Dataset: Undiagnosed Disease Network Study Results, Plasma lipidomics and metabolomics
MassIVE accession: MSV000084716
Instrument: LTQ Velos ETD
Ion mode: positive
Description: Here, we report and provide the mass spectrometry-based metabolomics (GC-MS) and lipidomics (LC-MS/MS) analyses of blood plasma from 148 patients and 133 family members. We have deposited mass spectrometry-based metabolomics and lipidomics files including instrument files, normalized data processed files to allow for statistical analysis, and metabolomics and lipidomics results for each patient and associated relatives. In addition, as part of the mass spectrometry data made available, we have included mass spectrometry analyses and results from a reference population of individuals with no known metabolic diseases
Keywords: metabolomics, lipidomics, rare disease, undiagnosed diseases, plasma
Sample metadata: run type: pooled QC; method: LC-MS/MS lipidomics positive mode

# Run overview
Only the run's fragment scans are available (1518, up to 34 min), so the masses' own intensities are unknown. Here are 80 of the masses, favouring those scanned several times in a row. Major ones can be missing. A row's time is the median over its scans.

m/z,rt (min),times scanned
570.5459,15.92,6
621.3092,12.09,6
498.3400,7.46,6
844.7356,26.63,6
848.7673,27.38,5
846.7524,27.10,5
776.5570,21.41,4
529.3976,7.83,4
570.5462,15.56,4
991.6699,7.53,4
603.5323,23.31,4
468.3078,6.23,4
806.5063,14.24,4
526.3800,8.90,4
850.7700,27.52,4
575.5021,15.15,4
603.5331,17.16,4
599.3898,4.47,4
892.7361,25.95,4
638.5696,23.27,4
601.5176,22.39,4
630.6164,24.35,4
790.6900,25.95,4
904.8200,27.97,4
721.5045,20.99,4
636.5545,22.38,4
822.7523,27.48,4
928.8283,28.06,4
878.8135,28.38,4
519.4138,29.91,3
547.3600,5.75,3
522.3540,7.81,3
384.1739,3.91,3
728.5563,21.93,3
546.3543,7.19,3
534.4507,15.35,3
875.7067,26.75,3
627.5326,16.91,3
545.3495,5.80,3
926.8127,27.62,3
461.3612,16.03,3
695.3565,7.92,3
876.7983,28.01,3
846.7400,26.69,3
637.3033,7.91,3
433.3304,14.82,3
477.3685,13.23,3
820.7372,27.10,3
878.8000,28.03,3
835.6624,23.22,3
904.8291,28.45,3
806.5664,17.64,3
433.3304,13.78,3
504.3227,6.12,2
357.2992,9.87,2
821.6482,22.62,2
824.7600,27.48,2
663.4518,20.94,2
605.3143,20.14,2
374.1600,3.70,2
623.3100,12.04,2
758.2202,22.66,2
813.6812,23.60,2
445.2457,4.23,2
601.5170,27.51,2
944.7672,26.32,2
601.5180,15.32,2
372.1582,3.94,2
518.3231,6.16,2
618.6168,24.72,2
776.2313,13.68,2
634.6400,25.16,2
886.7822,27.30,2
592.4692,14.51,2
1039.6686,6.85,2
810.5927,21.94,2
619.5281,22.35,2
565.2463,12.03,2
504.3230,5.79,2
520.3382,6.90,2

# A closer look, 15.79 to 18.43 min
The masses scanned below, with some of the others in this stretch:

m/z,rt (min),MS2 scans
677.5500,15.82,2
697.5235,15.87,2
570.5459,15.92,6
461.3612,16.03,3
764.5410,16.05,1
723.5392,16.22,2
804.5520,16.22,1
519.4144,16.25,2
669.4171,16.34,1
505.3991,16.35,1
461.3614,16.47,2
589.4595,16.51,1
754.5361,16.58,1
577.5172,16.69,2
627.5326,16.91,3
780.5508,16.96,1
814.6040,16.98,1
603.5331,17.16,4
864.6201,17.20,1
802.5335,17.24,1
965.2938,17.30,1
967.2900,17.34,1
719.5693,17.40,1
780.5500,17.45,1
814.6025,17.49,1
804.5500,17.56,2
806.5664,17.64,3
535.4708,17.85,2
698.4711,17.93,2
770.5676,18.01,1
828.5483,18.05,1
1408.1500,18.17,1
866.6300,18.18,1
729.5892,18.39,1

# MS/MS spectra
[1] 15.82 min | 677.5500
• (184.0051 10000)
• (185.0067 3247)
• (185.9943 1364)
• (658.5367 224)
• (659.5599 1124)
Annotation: Reads as inorganic or metal-containing ion. This scan alone may not settle the call. (p = 0.69)

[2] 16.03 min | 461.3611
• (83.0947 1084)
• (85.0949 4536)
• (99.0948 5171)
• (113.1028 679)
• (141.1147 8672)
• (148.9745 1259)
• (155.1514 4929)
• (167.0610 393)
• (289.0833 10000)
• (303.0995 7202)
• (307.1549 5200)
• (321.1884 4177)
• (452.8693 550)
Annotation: Ion formula C29H49O4+; adduct and structure open. This scan alone may not settle the call. Much of the strong signal is not assigned to this ion.

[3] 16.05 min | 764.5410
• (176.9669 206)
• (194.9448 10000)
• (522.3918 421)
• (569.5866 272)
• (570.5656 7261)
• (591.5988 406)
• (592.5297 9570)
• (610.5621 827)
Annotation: Ion formula probably C40H79NO10P+. This scan alone may not settle the call.

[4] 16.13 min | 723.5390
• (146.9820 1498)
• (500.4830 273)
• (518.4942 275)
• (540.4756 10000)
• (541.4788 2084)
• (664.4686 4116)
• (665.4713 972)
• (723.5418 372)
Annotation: Lipid SM 34:2;O2 (C39H77N2O6P, [M+Na]+); chains and positions are not fixed. (p = 0.96).
Annotated peaks: 723.5418: precursor; 664.4686: C36H68NNaO6P+; 146.9820: C2H5NaO4P+

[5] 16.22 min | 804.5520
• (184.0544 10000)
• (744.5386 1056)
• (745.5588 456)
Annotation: Ion formula probably C46H79NO8P+. This scan alone may not settle the call. Much of the strong signal is not assigned to this ion.

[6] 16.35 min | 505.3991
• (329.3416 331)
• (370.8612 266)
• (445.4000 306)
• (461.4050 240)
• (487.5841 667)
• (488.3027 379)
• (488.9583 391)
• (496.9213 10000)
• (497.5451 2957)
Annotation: Ion formula probably C30H53N2O4+. This scan alone may not settle the call. Much of the strong signal is not assigned to this ion.

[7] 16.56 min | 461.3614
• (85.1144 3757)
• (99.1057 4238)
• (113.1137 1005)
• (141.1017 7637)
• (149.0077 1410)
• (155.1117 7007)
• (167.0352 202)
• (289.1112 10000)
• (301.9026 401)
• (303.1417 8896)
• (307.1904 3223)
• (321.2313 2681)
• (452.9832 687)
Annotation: Ion formula probably C29H49O4+. This scan alone may not settle the call. Much of the strong signal is not assigned to this ion.

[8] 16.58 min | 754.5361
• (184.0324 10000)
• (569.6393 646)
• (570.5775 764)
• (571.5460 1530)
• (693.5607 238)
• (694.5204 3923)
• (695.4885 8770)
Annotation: Ion formula probably C42H77NO8P+. Another ion of the same compound would help confirm this. (p = 0.79).
Annotated peaks: 695.4885: C39H70NO7P+•; 694.5204: C40H73NO6P+; 571.5460: C39H71O2+

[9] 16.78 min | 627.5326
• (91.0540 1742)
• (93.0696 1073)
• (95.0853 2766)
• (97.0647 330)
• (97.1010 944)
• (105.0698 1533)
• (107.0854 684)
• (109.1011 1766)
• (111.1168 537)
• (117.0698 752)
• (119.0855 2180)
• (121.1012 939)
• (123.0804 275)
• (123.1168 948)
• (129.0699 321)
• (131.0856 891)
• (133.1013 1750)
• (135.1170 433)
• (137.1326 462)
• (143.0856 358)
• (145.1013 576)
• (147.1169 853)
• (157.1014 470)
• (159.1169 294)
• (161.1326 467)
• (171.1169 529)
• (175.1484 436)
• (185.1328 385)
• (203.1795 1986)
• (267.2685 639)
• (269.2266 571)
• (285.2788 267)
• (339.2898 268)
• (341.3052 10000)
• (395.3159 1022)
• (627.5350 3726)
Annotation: Ion formula probably C41H71O4+.
Annotated peaks: 627.5350: precursor; 395.3159: C24H43O4+; 341.3052: C21H41O3+; 269.2266: C20H29+; 267.2685: C18H35O+; 203.1795: C15H23+; 175.1484: C13H19+; 171.1169: C13H15+; 161.1326: C12H17+; 157.1014: C12H13+; 147.1169: C11H15+; 145.1013: C11H13+; 137.1326: C10H17+; 135.1170: C10H15+; 133.1013: C10H13+; 131.0856: C10H11+; 123.1168: C9H15+; 121.1012: C9H13+; 119.0855: C9H11+; 117.0698: C9H9+; 111.1168: C8H15+; 109.1011: C8H13+; 107.0854: C8H11+; 105.0698: C8H9+; 97.1010: C7H13+; 95.0853: C7H11+; 93.0696: C7H9+; 91.0540: C7H7+

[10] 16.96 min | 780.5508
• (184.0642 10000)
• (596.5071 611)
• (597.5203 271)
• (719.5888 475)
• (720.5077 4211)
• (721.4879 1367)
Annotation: Ion formula probably C44H79NO8P+. (p = 0.85). Class: Glycerophospholipids.
Annotated peaks: 720.5077: C42H73O7P+•

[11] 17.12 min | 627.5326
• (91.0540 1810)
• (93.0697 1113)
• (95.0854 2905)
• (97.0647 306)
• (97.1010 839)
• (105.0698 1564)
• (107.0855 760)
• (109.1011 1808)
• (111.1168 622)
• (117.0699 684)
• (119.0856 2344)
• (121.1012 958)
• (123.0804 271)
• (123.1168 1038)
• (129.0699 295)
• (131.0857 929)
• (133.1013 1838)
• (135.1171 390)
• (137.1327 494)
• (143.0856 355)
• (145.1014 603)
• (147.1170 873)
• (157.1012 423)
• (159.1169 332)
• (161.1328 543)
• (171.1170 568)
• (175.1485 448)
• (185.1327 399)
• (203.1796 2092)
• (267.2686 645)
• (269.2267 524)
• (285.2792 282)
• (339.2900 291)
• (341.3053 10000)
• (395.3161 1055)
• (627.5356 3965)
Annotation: Ion formula probably C41H71O4+.
Annotated peaks: 627.5356: precursor; 395.3161: C24H43O4+; 341.3053: C21H41O3+; 269.2267: C20H29+; 267.2686: C18H35O+; 203.1796: C15H23+; 175.1485: C13H19+; 171.1170: C13H15+; 161.1328: C12H17+; 157.1012: C12H13+; 147.1170: C11H15+; 145.1014: C11H13+; 137.1327: C10H17+; 133.1013: C10H13+; 131.0857: C10H11+; 123.1168: C9H15+; 121.1012: C9H13+; 119.0856: C9H11+; 117.0699: C9H9+; 111.1168: C8H15+; 109.1011: C8H13+; 107.0855: C8H11+; 105.0698: C8H9+; 97.1010: C7H13+; 95.0854: C7H11+; 93.0697: C7H9+; 91.0540: C7H7+

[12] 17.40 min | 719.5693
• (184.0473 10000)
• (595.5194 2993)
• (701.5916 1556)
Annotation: A weak lead: SM 34:1;O3, C39H79N2O7P, [M+H]+. This scan alone may not settle the call. (p = 0.69).
Annotated peaks: 184.0473: C7H8N2O4+•

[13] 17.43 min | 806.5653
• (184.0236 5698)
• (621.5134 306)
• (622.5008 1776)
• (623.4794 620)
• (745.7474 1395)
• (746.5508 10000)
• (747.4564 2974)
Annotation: Ion formula probably C46H81NO8P+. This scan alone may not settle the call. (p = 0.67).
Annotated peaks: 746.5508: C44H77NO6P+; 184.0236: C7H6NO5+

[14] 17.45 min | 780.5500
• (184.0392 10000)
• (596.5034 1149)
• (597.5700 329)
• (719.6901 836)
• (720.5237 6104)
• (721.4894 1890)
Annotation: A weak lead: PC 36:5, C44H78NO8P, [M+H]+. This scan alone may not settle the call. (p = 0.60).
Annotated peaks: 184.0392: C11H6NO2+

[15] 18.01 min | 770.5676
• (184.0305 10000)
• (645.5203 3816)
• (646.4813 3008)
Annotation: Ion formula probably C43H81NO8P+. (p = 0.90).
Annotated peaks: 646.4813: C35H69NO7P+; 645.5203: C37H74O6P+

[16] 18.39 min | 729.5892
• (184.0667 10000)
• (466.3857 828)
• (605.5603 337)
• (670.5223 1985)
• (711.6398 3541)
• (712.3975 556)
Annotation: Ion formula probably C41H82N2O6P+. This scan alone may not settle the call.

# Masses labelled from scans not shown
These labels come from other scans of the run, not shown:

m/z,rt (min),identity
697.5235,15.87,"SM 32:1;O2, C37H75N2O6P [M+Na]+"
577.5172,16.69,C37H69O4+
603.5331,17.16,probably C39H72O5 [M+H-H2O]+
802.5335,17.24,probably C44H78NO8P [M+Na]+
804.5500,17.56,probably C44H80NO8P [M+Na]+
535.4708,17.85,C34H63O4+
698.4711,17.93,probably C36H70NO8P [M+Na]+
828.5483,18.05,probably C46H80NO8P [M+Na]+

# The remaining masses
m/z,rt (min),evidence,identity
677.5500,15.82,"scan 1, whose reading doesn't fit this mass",not assigned
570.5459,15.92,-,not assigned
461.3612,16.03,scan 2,probably C29H49O4+ (the spectrum may be mixed)
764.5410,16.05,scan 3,tentatively C40H79NO10P+
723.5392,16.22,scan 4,"SM 34:2;O2, C39H77N2O6P [M+Na]+"
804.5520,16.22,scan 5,tentatively C46H79NO8P+ (the spectrum may be mixed)
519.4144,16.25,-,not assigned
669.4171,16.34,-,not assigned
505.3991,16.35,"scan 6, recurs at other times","tentatively C30H53N2O4+ (the spectrum may be mixed) (perhaps background, or a peak's tail)"
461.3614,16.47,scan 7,tentatively C29H49O4+ (the spectrum may be mixed)
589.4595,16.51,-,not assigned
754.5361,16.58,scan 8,tentatively C42H77NO8P+
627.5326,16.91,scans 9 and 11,tentatively C41H71O4+
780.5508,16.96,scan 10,tentatively C44H79NO8P+
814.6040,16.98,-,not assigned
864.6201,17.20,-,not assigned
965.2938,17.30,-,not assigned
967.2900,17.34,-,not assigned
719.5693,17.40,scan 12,"tentatively SM 34:1;O3, C39H79N2O7P [M+H]+"
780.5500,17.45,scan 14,"tentatively PC 36:5, C44H78NO8P [M+H]+"
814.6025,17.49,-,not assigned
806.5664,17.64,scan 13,tentatively C46H81NO8P+
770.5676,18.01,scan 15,tentatively C43H81NO8P+
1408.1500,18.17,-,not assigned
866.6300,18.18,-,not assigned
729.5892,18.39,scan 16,tentatively C41H82N2O6P+